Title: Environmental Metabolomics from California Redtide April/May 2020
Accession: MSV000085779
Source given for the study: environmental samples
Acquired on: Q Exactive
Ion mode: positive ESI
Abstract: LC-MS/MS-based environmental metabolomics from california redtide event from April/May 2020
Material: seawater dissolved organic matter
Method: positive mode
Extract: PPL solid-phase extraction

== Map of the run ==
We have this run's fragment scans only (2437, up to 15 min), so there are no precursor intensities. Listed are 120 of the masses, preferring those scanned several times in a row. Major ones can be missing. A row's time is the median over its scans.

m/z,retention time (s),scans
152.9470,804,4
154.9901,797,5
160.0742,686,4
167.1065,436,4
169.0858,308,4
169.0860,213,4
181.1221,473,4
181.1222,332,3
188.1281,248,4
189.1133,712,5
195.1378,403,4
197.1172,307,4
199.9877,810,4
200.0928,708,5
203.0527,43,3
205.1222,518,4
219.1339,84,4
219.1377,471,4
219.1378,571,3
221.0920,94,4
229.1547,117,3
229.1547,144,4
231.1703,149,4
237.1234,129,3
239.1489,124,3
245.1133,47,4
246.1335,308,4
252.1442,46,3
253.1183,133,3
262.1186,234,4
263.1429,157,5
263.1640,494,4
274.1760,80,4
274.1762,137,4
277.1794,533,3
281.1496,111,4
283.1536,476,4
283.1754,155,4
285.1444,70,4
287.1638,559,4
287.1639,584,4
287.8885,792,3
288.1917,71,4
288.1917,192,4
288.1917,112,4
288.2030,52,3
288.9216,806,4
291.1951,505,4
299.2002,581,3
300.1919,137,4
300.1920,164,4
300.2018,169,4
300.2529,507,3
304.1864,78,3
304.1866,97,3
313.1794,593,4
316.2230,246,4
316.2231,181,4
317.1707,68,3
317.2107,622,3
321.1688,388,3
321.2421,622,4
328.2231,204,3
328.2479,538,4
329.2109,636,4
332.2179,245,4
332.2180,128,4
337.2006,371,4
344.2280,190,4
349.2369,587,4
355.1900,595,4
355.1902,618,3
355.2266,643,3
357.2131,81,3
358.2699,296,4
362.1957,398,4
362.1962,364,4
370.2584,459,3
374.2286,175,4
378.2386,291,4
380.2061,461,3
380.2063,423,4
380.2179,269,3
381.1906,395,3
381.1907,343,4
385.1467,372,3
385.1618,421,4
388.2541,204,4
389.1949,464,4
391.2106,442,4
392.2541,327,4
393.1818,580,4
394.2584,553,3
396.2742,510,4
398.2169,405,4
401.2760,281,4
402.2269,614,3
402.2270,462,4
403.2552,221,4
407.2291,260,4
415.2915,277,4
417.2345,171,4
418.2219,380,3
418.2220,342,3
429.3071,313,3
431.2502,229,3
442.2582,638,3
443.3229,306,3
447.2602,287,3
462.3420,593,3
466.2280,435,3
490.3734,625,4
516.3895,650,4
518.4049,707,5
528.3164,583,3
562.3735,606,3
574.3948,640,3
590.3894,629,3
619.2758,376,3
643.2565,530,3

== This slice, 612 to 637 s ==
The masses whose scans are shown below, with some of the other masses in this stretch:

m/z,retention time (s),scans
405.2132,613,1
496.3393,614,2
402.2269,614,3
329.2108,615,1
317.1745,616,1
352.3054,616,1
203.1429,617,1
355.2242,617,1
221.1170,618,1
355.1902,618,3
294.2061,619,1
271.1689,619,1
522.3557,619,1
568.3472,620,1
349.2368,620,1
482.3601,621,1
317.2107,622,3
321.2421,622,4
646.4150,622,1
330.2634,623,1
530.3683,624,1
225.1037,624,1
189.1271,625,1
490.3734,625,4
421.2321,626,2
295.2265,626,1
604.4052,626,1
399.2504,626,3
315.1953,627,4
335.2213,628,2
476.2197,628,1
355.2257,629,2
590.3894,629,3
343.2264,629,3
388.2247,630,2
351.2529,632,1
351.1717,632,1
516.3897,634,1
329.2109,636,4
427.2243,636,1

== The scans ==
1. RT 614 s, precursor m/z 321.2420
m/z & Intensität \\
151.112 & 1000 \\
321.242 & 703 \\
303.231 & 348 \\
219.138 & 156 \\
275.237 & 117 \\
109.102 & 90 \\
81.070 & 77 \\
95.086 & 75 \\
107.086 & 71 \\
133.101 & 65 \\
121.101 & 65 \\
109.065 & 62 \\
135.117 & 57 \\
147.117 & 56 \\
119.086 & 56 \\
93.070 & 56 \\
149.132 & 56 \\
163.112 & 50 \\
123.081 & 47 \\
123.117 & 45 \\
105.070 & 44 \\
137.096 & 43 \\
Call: Ion C20H33O3+, likely [M+H]+ of C20H32O3; structure open. Estimated probability 0.84.
Candidates for C20H32O3 [M+H]+, with the chance of each:
26% 11-(3,4-dimethyl-5-propylfuran-2-yl)undec-10-enoic acid, CCCc1oc(C=CCCCCCCCCC(=O)O)c(C)c1C
16% 6-Oxocativic acid, CC1=CC(=O)C2C(C)(C)CCCC2(C)C1CCC(C)CC(=O)O
58% something else
Peak formulas, by exact mass:
m/z 321.242 precursor
m/z 303.231 C20H31O2+
m/z 275.237 C19H31O+
m/z 219.138 C14H19O2+
m/z 163.112 C11H15O+
m/z 151.112 C10H15O+
m/z 149.132 C11H17+
m/z 147.117 C11H15+
m/z 137.096 C9H13O+
m/z 135.117 C10H15+
m/z 133.101 C10H13+
m/z 123.117 C9H15+
m/z 123.081 C8H11O+
m/z 121.101 C9H13+
m/z 119.086 C9H11+
m/z 109.102 C8H13+
m/z 109.065 C7H9O+
m/z 107.086 C8H11+
m/z 105.070 C8H9+
m/z 95.086 C7H11+
m/z 93.070 C7H9+
m/z 81.070 C6H9+

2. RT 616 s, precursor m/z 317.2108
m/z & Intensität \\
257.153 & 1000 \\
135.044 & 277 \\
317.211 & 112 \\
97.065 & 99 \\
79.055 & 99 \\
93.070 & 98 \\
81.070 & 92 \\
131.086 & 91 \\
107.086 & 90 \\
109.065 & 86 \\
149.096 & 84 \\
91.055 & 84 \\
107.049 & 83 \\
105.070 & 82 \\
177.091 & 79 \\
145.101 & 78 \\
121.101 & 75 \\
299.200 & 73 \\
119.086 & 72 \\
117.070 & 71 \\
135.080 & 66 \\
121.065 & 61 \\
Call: Ion formula C20H29O3+; adduct and structure open. Estimated probability 1.00.
Peak formulas, by exact mass:
m/z 317.211 precursor
m/z 299.200 C20H27O2+
m/z 257.153 C17H21O2+
m/z 177.091 C11H13O2+
m/z 149.096 C10H13O+
m/z 145.101 C11H13+
m/z 135.080 C9H11O+
m/z 135.044 C8H7O2+
m/z 131.086 C10H11+
m/z 121.101 C9H13+
m/z 121.065 C8H9O+
m/z 119.086 C9H11+
m/z 117.070 C9H9+
m/z 109.065 C7H9O+
m/z 107.086 C8H11+
m/z 107.049 C7H7O+
m/z 105.070 C8H9+
m/z 97.065 C6H9O+
m/z 93.070 C7H9+
m/z 91.055 C7H7+
m/z 81.070 C6H9+
m/z 79.055 C6H7+

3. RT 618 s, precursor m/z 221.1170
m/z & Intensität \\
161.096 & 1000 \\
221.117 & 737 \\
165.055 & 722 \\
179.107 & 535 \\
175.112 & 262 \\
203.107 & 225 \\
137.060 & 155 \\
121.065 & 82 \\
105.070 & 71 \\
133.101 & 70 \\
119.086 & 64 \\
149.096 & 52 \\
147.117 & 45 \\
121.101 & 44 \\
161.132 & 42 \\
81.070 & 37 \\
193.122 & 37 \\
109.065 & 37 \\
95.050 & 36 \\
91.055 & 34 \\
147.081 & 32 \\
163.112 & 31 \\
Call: Ion formula C13H17O3+; adduct and structure open. Estimated probability 1.00.
Peak formulas, by exact mass:
m/z 221.117 precursor
m/z 203.107 C13H15O2+
m/z 179.107 C11H15O2+
m/z 175.112 C12H15O+
m/z 165.055 C9H9O3+
m/z 161.096 C11H13O+
m/z 149.096 C10H13O+
m/z 147.117 C11H15+
m/z 137.060 C8H9O2+
m/z 133.101 C10H13+
m/z 121.101 C9H13+
m/z 121.065 C8H9O+
m/z 119.086 C9H11+
m/z 105.070 C8H9+

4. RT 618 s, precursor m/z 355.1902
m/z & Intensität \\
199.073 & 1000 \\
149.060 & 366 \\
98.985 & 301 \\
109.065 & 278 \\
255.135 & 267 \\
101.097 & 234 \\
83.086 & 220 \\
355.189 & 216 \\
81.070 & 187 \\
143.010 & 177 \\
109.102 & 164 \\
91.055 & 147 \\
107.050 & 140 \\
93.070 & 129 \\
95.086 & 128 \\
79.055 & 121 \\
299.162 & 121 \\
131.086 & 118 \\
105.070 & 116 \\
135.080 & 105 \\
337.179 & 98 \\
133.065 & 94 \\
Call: Best ion formula, uncertain: C22H27O4+. Estimated probability 0.59.
Peak formulas, by exact mass:
m/z 355.189 precursor
m/z 337.179 C22H25O3+
m/z 149.060 C9H9O2+
m/z 135.080 C9H11O+
m/z 133.065 C9H9O+
m/z 131.086 C10H11+
m/z 109.102 C8H13+
m/z 109.065 C7H9O+
m/z 107.050 C7H7O+
m/z 105.070 C8H9+
m/z 101.097 C6H13O+
m/z 95.086 C7H11+
m/z 93.070 C7H9+
m/z 91.055 C7H7+
m/z 83.086 C6H11+
m/z 81.070 C6H9+
m/z 79.055 C6H7+

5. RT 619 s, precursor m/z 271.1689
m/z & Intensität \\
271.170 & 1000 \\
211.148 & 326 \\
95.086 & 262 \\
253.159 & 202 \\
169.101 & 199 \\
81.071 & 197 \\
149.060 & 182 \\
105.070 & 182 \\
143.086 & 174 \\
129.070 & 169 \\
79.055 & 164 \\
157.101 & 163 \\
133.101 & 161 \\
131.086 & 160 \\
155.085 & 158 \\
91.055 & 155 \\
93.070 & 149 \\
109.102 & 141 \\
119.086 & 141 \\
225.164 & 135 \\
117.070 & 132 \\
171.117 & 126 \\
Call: Ion formula C18H23O2+; adduct and structure open. Estimated probability 1.00.
Peak formulas, by exact mass:
m/z 271.170 precursor
m/z 253.159 C18H21O+
m/z 225.164 C17H21+
m/z 211.148 C16H19+
m/z 171.117 C13H15+
m/z 169.101 C13H13+
m/z 157.101 C12H13+
m/z 155.085 C12H11+
m/z 149.060 C9H9O2+
m/z 143.086 C11H11+
m/z 133.101 C10H13+
m/z 131.086 C10H11+
m/z 129.070 C10H9+
m/z 119.086 C9H11+
m/z 117.070 C9H9+
m/z 109.102 C8H13+
m/z 105.070 C8H9+
m/z 95.086 C7H11+
m/z 93.070 C7H9+
m/z 91.055 C7H7+
m/z 81.071 C6H9+
m/z 79.055 C6H7+

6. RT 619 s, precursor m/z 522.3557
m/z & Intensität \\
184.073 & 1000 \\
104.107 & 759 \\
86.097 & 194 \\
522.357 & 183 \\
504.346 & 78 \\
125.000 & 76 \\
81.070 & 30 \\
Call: Lipid: LPC 18:1 (C26H52NO7P, [M+H]+). The chain is known only by its carbons and double bonds.
Peak formulas, by exact mass:
m/z 522.357 precursor
m/z 504.346 C26H51NO6P+
m/z 184.073 C5H15NO4P+
m/z 125.000 C2H6O4P+
m/z 104.107 C5H14NO+
m/z 86.097 C5H12N+

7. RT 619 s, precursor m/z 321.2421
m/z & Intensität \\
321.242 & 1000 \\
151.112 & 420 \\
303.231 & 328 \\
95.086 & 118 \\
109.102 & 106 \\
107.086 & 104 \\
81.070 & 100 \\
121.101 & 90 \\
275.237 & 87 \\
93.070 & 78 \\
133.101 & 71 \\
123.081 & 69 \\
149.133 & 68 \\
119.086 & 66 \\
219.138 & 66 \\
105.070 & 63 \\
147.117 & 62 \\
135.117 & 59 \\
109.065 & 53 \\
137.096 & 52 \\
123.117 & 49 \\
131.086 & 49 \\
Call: Ion C20H33O3+, likely [M+H]+ of C20H32O3; structure open. Estimated probability 0.84.
Candidates for C20H32O3 [M+H]+, with the chance of each:
26% 11-(3,4-dimethyl-5-propylfuran-2-yl)undec-10-enoic acid, CCCc1oc(C=CCCCCCCCCC(=O)O)c(C)c1C
16% 6-Oxocativic acid, CC1=CC(=O)C2C(C)(C)CCCC2(C)C1CCC(C)CC(=O)O
58% something else
Peak formulas, by exact mass:
m/z 321.242 precursor
m/z 303.231 C20H31O2+
m/z 275.237 C19H31O+
m/z 219.138 C14H19O2+
m/z 151.112 C10H15O+
m/z 149.133 C11H17+
m/z 147.117 C11H15+
m/z 137.096 C9H13O+
m/z 135.117 C10H15+
m/z 133.101 C10H13+
m/z 131.086 C10H11+
m/z 123.117 C9H15+
m/z 123.081 C8H11O+
m/z 121.101 C9H13+
m/z 119.086 C9H11+
m/z 109.102 C8H13+
m/z 109.065 C7H9O+
m/z 107.086 C8H11+
m/z 105.070 C8H9+
m/z 95.086 C7H11+
m/z 93.070 C7H9+
m/z 81.070 C6H9+

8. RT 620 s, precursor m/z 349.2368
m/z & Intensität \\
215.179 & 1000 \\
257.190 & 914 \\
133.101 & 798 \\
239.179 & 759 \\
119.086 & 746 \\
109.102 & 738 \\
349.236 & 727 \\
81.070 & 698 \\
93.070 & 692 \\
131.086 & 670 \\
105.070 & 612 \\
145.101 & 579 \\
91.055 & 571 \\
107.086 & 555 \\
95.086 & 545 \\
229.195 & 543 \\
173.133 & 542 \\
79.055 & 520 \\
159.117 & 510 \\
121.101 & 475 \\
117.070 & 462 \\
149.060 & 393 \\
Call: Ion formula C21H33O4+; adduct and structure open. Estimated probability 1.00.
Peak formulas, by exact mass:
m/z 349.236 precursor
m/z 257.190 C18H25O+
m/z 239.179 C18H23+
m/z 229.195 C17H25+
m/z 215.179 C16H23+
m/z 173.133 C13H17+
m/z 159.117 C12H15+
m/z 149.060 C9H9O2+
m/z 145.101 C11H13+
m/z 133.101 C10H13+
m/z 131.086 C10H11+
m/z 121.101 C9H13+
m/z 119.086 C9H11+
m/z 117.070 C9H9+
m/z 109.102 C8H13+
m/z 107.086 C8H11+
m/z 105.070 C8H9+
m/z 95.086 C7H11+
m/z 93.070 C7H9+
m/z 91.055 C7H7+
m/z 81.070 C6H9+
m/z 79.055 C6H7+

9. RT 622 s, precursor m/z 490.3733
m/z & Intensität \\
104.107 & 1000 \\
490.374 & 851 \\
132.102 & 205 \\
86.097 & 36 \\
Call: Likely LDGCC 16:0, CCCCCCCCCCCCCCCC(=O)OCC(O)COC(OCC[N+](C)(C)C)C(=O)[O-] or a close isomer (C26H51NO7, [M+H]+). Estimated probability 0.84.
Peak formulas, by exact mass:
m/z 490.374 precursor
m/z 132.102 C6H14NO2+
m/z 104.107 C5H14NO+

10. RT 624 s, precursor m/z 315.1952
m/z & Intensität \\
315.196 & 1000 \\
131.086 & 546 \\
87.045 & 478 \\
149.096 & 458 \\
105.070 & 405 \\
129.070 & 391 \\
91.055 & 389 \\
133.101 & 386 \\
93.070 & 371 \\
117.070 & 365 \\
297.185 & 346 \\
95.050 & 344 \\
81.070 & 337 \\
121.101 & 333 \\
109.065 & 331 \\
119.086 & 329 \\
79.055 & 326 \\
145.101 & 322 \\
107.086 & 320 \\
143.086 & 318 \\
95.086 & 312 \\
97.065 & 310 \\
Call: Ion formula C20H27O3+; adduct and structure open. Estimated probability 1.00.
Peak formulas, by exact mass:
m/z 315.196 precursor
m/z 297.185 C20H25O2+
m/z 149.096 C10H13O+
m/z 145.101 C11H13+
m/z 143.086 C11H11+
m/z 133.101 C10H13+
m/z 131.086 C10H11+
m/z 129.070 C10H9+
m/z 121.101 C9H13+
m/z 119.086 C9H11+
m/z 117.070 C9H9+
m/z 109.065 C7H9O+
m/z 107.086 C8H11+
m/z 105.070 C8H9+
m/z 97.065 C6H9O+
m/z 95.086 C7H11+
m/z 95.050 C6H7O+
m/z 93.070 C7H9+
m/z 91.055 C7H7+
m/z 87.045 C4H7O2+
m/z 81.070 C6H9+
m/z 79.055 C6H7+

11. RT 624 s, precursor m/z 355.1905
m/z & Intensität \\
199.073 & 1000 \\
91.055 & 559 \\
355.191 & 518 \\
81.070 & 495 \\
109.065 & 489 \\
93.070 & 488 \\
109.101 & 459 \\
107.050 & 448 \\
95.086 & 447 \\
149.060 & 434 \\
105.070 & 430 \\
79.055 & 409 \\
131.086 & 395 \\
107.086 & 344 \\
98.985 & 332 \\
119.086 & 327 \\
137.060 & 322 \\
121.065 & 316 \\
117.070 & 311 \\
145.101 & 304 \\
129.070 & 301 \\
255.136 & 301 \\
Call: Best ion formula, uncertain: C22H27O4+. Estimated probability 0.59.
Peak formulas, by exact mass:
m/z 355.191 precursor
m/z 149.060 C9H9O2+
m/z 145.101 C11H13+
m/z 137.060 C8H9O2+
m/z 131.086 C10H11+
m/z 129.070 C10H9+
m/z 121.065 C8H9O+
m/z 119.086 C9H11+
m/z 117.070 C9H9+
m/z 109.101 C8H13+
m/z 109.065 C7H9O+
m/z 107.086 C8H11+
m/z 107.050 C7H7O+
m/z 105.070 C8H9+
m/z 95.086 C7H11+
m/z 93.070 C7H9+
m/z 91.055 C7H7+
m/z 81.070 C6H9+
m/z 79.055 C6H7+

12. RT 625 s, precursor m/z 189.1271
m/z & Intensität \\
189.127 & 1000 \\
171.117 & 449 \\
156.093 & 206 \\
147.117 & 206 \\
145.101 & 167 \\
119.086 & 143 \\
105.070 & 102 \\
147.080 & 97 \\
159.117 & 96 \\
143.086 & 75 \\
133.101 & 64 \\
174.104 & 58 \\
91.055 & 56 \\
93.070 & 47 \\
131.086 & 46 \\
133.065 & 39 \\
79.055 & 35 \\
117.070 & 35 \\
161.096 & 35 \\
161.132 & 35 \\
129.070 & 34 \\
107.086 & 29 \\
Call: Ion formula C13H17O+; adduct and structure open. Estimated probability 1.00.
Peak formulas, by exact mass:
m/z 189.127 precursor
m/z 174.104 C12H14O+•
m/z 171.117 C13H15+
m/z 161.132 C12H17+
m/z 161.096 C11H13O+
m/z 159.117 C12H15+
m/z 156.093 C12H12+•
m/z 147.117 C11H15+
m/z 147.080 C10H11O+
m/z 145.101 C11H13+
m/z 143.086 C11H11+
m/z 133.101 C10H13+
m/z 133.065 C9H9O+
m/z 131.086 C10H11+
m/z 129.070 C10H9+
m/z 119.086 C9H11+
m/z 117.070 C9H9+
m/z 107.086 C8H11+
m/z 105.070 C8H9+
m/z 93.070 C7H9+
m/z 91.055 C7H7+
m/z 79.055 C6H7+

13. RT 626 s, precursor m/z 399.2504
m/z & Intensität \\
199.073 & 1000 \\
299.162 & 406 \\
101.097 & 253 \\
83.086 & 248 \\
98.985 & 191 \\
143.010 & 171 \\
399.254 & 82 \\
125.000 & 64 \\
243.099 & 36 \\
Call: Tri(butoxyethyl)phosphate, C18H39O7P, [M+H]+, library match (level 2). SMILES O(CCCC)CCOP(=O)(OCCOCCCC)OCCOCCCC. Belongs to Organic acids and derivatives > Organic phosphoric acids and derivatives.
Peak formulas, by exact mass:
m/z 399.254 precursor
m/z 299.162 C12H28O6P+ from *OP(=O)(OCCOCCCC)OCCOCCCC
m/z 243.099 C8H20O6P+
m/z 199.073 C6H16O5P+
m/z 143.010 C2H8O5P+
m/z 125.000 C2H6O4P+
m/z 101.097 C6H13O+ from *CCOCCCC
m/z 98.985 H4O4P+
m/z 83.086 C6H11+

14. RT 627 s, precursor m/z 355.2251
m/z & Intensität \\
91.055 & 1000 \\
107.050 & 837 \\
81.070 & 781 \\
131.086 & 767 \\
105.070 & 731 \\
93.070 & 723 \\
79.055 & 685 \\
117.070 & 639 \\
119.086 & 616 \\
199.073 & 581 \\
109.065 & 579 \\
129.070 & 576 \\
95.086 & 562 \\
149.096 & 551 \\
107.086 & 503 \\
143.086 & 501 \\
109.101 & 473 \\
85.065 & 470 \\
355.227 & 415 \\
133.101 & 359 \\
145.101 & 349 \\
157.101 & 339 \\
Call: Best ion formula, uncertain: C23H31O3+. Estimated probability 0.78.
Peak formulas, by exact mass:
m/z 355.227 precursor
m/z 157.101 C12H13+
m/z 149.096 C10H13O+
m/z 145.101 C11H13+
m/z 143.086 C11H11+
m/z 133.101 C10H13+
m/z 131.086 C10H11+
m/z 129.070 C10H9+
m/z 119.086 C9H11+
m/z 117.070 C9H9+
m/z 109.101 C8H13+
m/z 109.065 C7H9O+
m/z 107.086 C8H11+
m/z 107.050 C7H7O+
m/z 105.070 C8H9+
m/z 95.086 C7H11+
m/z 93.070 C7H9+
m/z 91.055 C7H7+
m/z 85.065 C5H9O+
m/z 81.070 C6H9+
m/z 79.055 C6H7+

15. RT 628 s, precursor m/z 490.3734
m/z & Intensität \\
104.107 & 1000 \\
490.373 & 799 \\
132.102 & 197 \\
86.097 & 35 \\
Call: Likely LDGCC 16:0, CCCCCCCCCCCCCCCC(=O)OCC(O)COC(OCC[N+](C)(C)C)C(=O)[O-] or a close isomer (C26H51NO7, [M+H]+). Estimated probability 0.84.
Peak formulas, by exact mass:
m/z 490.373 precursor
m/z 132.102 C6H14NO2+
m/z 104.107 C5H14NO+

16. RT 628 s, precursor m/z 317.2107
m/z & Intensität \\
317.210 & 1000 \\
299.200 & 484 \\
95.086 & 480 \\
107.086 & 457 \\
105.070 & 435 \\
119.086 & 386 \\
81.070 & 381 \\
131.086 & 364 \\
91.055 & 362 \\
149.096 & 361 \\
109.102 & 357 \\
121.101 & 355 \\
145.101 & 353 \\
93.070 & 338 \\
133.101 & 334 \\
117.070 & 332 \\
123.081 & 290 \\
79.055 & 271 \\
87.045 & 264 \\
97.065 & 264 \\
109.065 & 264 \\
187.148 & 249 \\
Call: Ion formula C20H29O3+; adduct and structure open. Estimated probability 1.00.
Peak formulas, by exact mass:
m/z 317.210 precursor
m/z 299.200 C20H27O2+
m/z 187.148 C14H19+
m/z 149.096 C10H13O+
m/z 145.101 C11H13+
m/z 133.101 C10H13+
m/z 131.086 C10H11+
m/z 123.081 C8H11O+
m/z 121.101 C9H13+
m/z 119.086 C9H11+
m/z 117.070 C9H9+
m/z 109.102 C8H13+
m/z 109.065 C7H9O+
m/z 107.086 C8H11+
m/z 105.070 C8H9+
m/z 97.065 C6H9O+
m/z 95.086 C7H11+
m/z 93.070 C7H9+
m/z 91.055 C7H7+
m/z 87.045 C4H7O2+
m/z 81.070 C6H9+
m/z 79.055 C6H7+

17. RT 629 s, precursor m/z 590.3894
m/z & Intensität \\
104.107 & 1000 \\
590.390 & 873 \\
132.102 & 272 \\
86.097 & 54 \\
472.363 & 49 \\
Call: Tentative formulas, best first: C30H56NO10+ 0.83. Fragments with one fitting formula: 132.102 C6H14NO2+, 104.107 C5H14NO+, 86.097 C5H12N+. Possible markers: 104.107 (choline).

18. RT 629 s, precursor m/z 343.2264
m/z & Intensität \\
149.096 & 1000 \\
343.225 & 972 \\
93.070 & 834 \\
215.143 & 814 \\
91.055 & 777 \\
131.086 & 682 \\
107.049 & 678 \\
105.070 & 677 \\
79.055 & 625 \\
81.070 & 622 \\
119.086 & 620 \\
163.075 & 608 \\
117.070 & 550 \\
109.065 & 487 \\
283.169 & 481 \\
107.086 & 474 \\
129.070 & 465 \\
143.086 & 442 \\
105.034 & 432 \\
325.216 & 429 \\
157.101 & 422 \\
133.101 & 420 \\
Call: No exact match. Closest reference: Etonogestrel, C#CC1(O)CCC2C3CC=C4CC(=O)CCC4C3C(=C)CC21CC ([M+H]+ 325.2162), shifted by +18.0106 (+H2O). Ion formula C22H31O3+. The scaffold is a hypothesis.
Peak formulas, by exact mass:
m/z 343.225 precursor
m/z 325.216 C22H29O2+
m/z 215.143 C15H19O+
m/z 157.101 C12H13+
m/z 149.096 C10H13O+
m/z 143.086 C11H11+
m/z 133.101 C10H13+
m/z 131.086 C10H11+
m/z 129.070 C10H9+
m/z 119.086 C9H11+
m/z 117.070 C9H9+
m/z 109.065 C7H9O+
m/z 107.086 C8H11+
m/z 107.049 C7H7O+
m/z 105.070 C8H9+
m/z 93.070 C7H9+
m/z 91.055 C7H7+
m/z 81.070 C6H9+
m/z 79.055 C6H7+

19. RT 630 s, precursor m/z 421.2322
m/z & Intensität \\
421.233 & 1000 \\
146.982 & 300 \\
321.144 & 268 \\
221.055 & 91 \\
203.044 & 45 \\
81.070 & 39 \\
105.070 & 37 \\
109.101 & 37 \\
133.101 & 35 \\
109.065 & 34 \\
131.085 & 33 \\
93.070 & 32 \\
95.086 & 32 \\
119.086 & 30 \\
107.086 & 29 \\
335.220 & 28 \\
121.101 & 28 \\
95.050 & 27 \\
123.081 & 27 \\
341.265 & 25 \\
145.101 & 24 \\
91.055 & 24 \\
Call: Elutes with scan 13, and together they fit one molecule, C18H39O7P, as [M+H]+ there and [M+Na]+ here. Likely Tri(butoxyethyl)phosphate, CCCCOCCOP(=O)(OCCOCCCC)OCCOCCCC (C18H39O7P, [M+Na]+). Estimated probability 0.77. Likely class: Organic phosphoric acids and derivatives.
Candidates for C18H39O7P [M+Na]+, with the chance of each:
77% Tri(butoxyethyl)phosphate, CCCCOCCOP(=O)(OCCOCCCC)OCCOCCCC
6% tris[2-(2-methylpropoxy)ethyl] phosphate, CC(C)COCCOP(=O)(OCCOCC(C)C)OCCOCC(C)C
3% tris(6-hydroxyhexyl) phosphate, O=P(OCCCCCCO)(OCCCCCCO)OCCCCCCO
14% something else
Peak formulas, by exact mass:
m/z 421.233 precursor
m/z 341.265 C18H38NaO4+
m/z 321.144 C12H27NaO6P+
m/z 221.055 C6H15NaO5P+
m/z 203.044 C6H13NaO4P+
m/z 146.982 C2H5NaO4P+
m/z 145.101 C11H13+
m/z 133.101 C10H13+
m/z 131.085 C10H11+
m/z 123.081 C8H11O+
m/z 121.101 C9H13+
m/z 119.086 C9H11+
m/z 109.101 C8H13+
m/z 109.065 C7H9O+
m/z 107.086 C8H11+
m/z 105.070 C8H9+
m/z 95.086 C7H11+
m/z 95.050 C6H7O+
m/z 93.070 C7H9+
m/z 91.055 C7H7+
m/z 81.070 C6H9+

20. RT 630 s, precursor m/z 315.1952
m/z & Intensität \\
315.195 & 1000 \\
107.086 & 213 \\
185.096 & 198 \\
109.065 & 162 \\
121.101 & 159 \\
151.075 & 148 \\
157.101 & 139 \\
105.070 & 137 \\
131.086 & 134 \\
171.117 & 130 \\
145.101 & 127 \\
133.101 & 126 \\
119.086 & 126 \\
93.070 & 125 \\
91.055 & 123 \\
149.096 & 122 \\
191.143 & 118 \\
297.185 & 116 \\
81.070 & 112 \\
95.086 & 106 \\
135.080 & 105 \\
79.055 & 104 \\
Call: Ion formula C20H27O3+; adduct and structure open. Estimated probability 1.00.
Peak formulas, by exact mass:
m/z 315.195 precursor
m/z 297.185 C20H25O2+
m/z 191.143 C13H19O+
m/z 185.096 C13H13O+
m/z 171.117 C13H15+
m/z 157.101 C12H13+
m/z 151.075 C9H11O2+
m/z 149.096 C10H13O+
m/z 145.101 C11H13+
m/z 135.080 C9H11O+
m/z 133.101 C10H13+
m/z 131.086 C10H11+
m/z 121.101 C9H13+
m/z 119.086 C9H11+
m/z 109.065 C7H9O+
m/z 107.086 C8H11+
m/z 105.070 C8H9+
m/z 95.086 C7H11+
m/z 93.070 C7H9+
m/z 91.055 C7H7+
m/z 81.070 C6H9+
m/z 79.055 C6H7+

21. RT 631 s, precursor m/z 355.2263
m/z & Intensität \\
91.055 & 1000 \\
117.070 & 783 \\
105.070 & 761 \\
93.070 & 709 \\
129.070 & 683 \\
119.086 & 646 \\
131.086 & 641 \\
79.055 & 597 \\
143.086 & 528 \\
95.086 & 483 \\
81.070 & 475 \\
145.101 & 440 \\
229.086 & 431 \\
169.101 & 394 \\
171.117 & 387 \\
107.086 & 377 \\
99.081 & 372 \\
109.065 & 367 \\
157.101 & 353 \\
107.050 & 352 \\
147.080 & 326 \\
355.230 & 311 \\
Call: Ion formula C23H31O3+; adduct and structure open. Estimated probability 1.00.
Peak formulas, by exact mass:
m/z 355.230 precursor
m/z 229.086 C14H13O3+
m/z 171.117 C13H15+
m/z 169.101 C13H13+
m/z 157.101 C12H13+
m/z 147.080 C10H11O+
m/z 145.101 C11H13+
m/z 143.086 C11H11+
m/z 131.086 C10H11+
m/z 129.070 C10H9+
m/z 119.086 C9H11+
m/z 117.070 C9H9+
m/z 109.065 C7H9O+
m/z 107.086 C8H11+
m/z 107.050 C7H7O+
m/z 105.070 C8H9+
m/z 99.081 C6H11O+
m/z 95.086 C7H11+
m/z 93.070 C7H9+
m/z 91.055 C7H7+
m/z 81.070 C6H9+
m/z 79.055 C6H7+

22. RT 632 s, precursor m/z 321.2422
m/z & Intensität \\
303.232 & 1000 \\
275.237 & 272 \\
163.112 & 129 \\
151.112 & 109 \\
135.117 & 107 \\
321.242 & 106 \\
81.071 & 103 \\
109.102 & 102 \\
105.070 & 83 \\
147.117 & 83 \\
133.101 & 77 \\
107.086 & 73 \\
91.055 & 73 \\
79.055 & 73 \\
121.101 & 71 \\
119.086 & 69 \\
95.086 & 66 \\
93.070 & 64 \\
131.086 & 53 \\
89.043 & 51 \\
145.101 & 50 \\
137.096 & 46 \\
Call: Ion C20H33O3+, likely [M+H]+ of C20H32O3; structure open. Estimated probability 0.89.
Candidates for C20H32O3 [M+H]+, with the chance of each:
35% 12,15-Epoxy-13,14-dimethyloctadeca-12,14,16-trienoic acid, CC=Cc1oc(CCCCCCCCCCC(=O)O)c(C)c1C
6% 6-Oxocativic acid, CC1=CC(=O)C2C(C)(C)CCCC2(C)C1CCC(C)CC(=O)O
59% something else
Peak formulas, by exact mass:
m/z 321.242 precursor
m/z 303.232 C20H31O2+
m/z 275.237 C19H31O+
m/z 163.112 C11H15O+
m/z 151.112 C10H15O+
m/z 147.117 C11H15+
m/z 145.101 C11H13+
m/z 137.096 C9H13O+
m/z 135.117 C10H15+
m/z 133.101 C10H13+
m/z 131.086 C10H11+
m/z 121.101 C9H13+
m/z 119.086 C9H11+
m/z 109.102 C8H13+
m/z 107.086 C8H11+
m/z 105.070 C8H9+
m/z 95.086 C7H11+
m/z 93.070 C7H9+
m/z 91.055 C7H7+
m/z 81.071 C6H9+
m/z 79.055 C6H7+

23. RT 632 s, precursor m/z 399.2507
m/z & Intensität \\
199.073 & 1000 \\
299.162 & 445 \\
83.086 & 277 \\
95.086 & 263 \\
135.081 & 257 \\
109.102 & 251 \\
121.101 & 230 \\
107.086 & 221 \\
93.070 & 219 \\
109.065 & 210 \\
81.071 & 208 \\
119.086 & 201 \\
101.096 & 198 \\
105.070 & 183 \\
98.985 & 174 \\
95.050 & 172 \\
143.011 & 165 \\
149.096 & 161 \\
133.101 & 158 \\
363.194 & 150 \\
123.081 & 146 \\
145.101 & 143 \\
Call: Best ion formula, uncertain: C23H36NaO4+. Estimated probability 0.58.
Peak formulas, by exact mass:
m/z 299.162 C17H24NaO3+
m/z 199.073 C11H12NaO2+
m/z 149.096 C10H13O+
m/z 145.101 C11H13+
m/z 143.011 C7H4NaO2+
m/z 135.081 C9H11O+
m/z 133.101 C10H13+
m/z 123.081 C8H11O+
m/z 121.101 C9H13+
m/z 119.086 C9H11+
m/z 109.102 C8H13+
m/z 109.065 C7H9O+
m/z 107.086 C8H11+
m/z 105.070 C8H9+
m/z 101.096 C6H13O+
m/z 95.086 C7H11+
m/z 95.050 C6H7O+
m/z 93.070 C7H9+
m/z 83.086 C6H11+
m/z 81.071 C6H9+

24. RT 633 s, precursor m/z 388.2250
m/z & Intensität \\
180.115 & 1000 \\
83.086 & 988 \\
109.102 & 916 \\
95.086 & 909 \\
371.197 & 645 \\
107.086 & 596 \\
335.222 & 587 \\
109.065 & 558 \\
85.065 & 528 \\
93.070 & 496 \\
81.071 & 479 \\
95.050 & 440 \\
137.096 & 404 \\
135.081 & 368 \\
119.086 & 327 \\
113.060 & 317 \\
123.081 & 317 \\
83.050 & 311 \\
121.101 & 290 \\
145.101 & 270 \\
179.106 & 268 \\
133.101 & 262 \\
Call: Tentative formulas, best first: C18H34N3O4S+ 0.47. Fragments with one fitting formula: 145.101 C11H13+, 137.096 C9H13O+, 135.081 C9H11O+, 133.101 C10H13+, 123.081 C8H11O+, 121.101 C9H13+, 119.086 C9H11+, 113.060 C6H9O2+, 109.102 C8H13+, 109.065 C7H9O+, 107.086 C8H11+, 95.086 C7H11+, 95.050 C6H7O+, 93.070 C7H9+, 85.065 C5H9O+, 83.086 C6H11+, 83.050 C5H7O+, 81.071 C6H9+.

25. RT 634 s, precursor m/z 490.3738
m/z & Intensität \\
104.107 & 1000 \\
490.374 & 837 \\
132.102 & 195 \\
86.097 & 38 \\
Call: Likely LDGCC 16:0, CCCCCCCCCCCCCCCC(=O)OCC(O)COC(OCC[N+](C)(C)C)C(=O)[O-] or a close isomer (C26H51NO7, [M+H]+). Estimated probability 0.84.
Peak formulas, by exact mass:
m/z 490.374 precursor
m/z 132.102 C6H14NO2+
m/z 104.107 C5H14NO+

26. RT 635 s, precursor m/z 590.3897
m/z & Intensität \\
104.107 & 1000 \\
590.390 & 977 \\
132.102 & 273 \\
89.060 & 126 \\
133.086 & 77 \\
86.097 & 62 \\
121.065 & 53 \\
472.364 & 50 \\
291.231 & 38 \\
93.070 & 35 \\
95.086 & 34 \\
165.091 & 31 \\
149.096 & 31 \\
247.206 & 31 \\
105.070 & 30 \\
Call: Tentative formulas, best first: C30H56NO10+ 0.78. If C30H56NO10+: fragment formulas: 472.364 C26H50NO6+, 133.086 C6H13O3+, 121.065 C8H9O+, 89.060 C4H9O2+.

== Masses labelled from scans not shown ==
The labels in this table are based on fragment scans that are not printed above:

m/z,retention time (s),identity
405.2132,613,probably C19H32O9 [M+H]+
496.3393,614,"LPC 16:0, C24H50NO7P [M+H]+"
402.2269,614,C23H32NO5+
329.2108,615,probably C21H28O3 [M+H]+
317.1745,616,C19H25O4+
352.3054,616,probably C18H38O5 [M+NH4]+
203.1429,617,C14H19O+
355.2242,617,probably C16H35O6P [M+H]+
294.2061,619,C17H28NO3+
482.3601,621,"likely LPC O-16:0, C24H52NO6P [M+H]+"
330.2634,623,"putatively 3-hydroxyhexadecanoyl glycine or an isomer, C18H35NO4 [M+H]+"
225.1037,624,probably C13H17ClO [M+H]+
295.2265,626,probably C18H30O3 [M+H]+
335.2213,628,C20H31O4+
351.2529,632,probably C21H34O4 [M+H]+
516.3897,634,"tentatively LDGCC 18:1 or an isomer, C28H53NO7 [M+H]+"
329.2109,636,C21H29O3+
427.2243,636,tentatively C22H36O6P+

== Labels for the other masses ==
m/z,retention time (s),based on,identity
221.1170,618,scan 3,C13H17O3+
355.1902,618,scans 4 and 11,tentatively C22H27O4+
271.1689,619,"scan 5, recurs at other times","C18H23O2+ (perhaps background, or a peak's tail)"
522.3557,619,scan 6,"LPC 18:1, C26H52NO7P [M+H]+"
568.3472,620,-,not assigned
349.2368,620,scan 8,C21H33O4+
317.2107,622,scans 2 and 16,C20H29O3+
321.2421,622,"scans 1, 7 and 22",probably C20H32O3 [M+H]+
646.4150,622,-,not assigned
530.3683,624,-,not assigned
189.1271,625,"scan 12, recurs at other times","C13H17O+ (perhaps background, or a peak's tail)"
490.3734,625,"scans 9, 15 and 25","likely LDGCC 16:0 or an isomer, C26H51NO7 [M+H]+"
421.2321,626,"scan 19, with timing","probably [M+Na]+ of the molecule that gives 399.2504 (putatively Tri(butoxyethyl)phosphate), usually a lab contaminant"
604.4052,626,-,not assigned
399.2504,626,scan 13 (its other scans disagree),"putatively Tri(butoxyethyl)phosphate, C18H39O7P [M+H]+, usually a lab contaminant"
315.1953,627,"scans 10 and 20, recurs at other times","C20H27O3+ (perhaps background, or a peak's tail)"
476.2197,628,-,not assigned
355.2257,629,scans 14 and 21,tentatively C23H31O3+
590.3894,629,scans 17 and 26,not assigned
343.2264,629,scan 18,C22H31O3+
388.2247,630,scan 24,not assigned
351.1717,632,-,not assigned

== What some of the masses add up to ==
- At 626 s, 2 masses probably come from one molecule, putatively Tri(butoxyethyl)phosphate (C18H39O7P), usually a lab contaminant: 399.2504 [M+H]+ and 421.2321 [M+Na]+.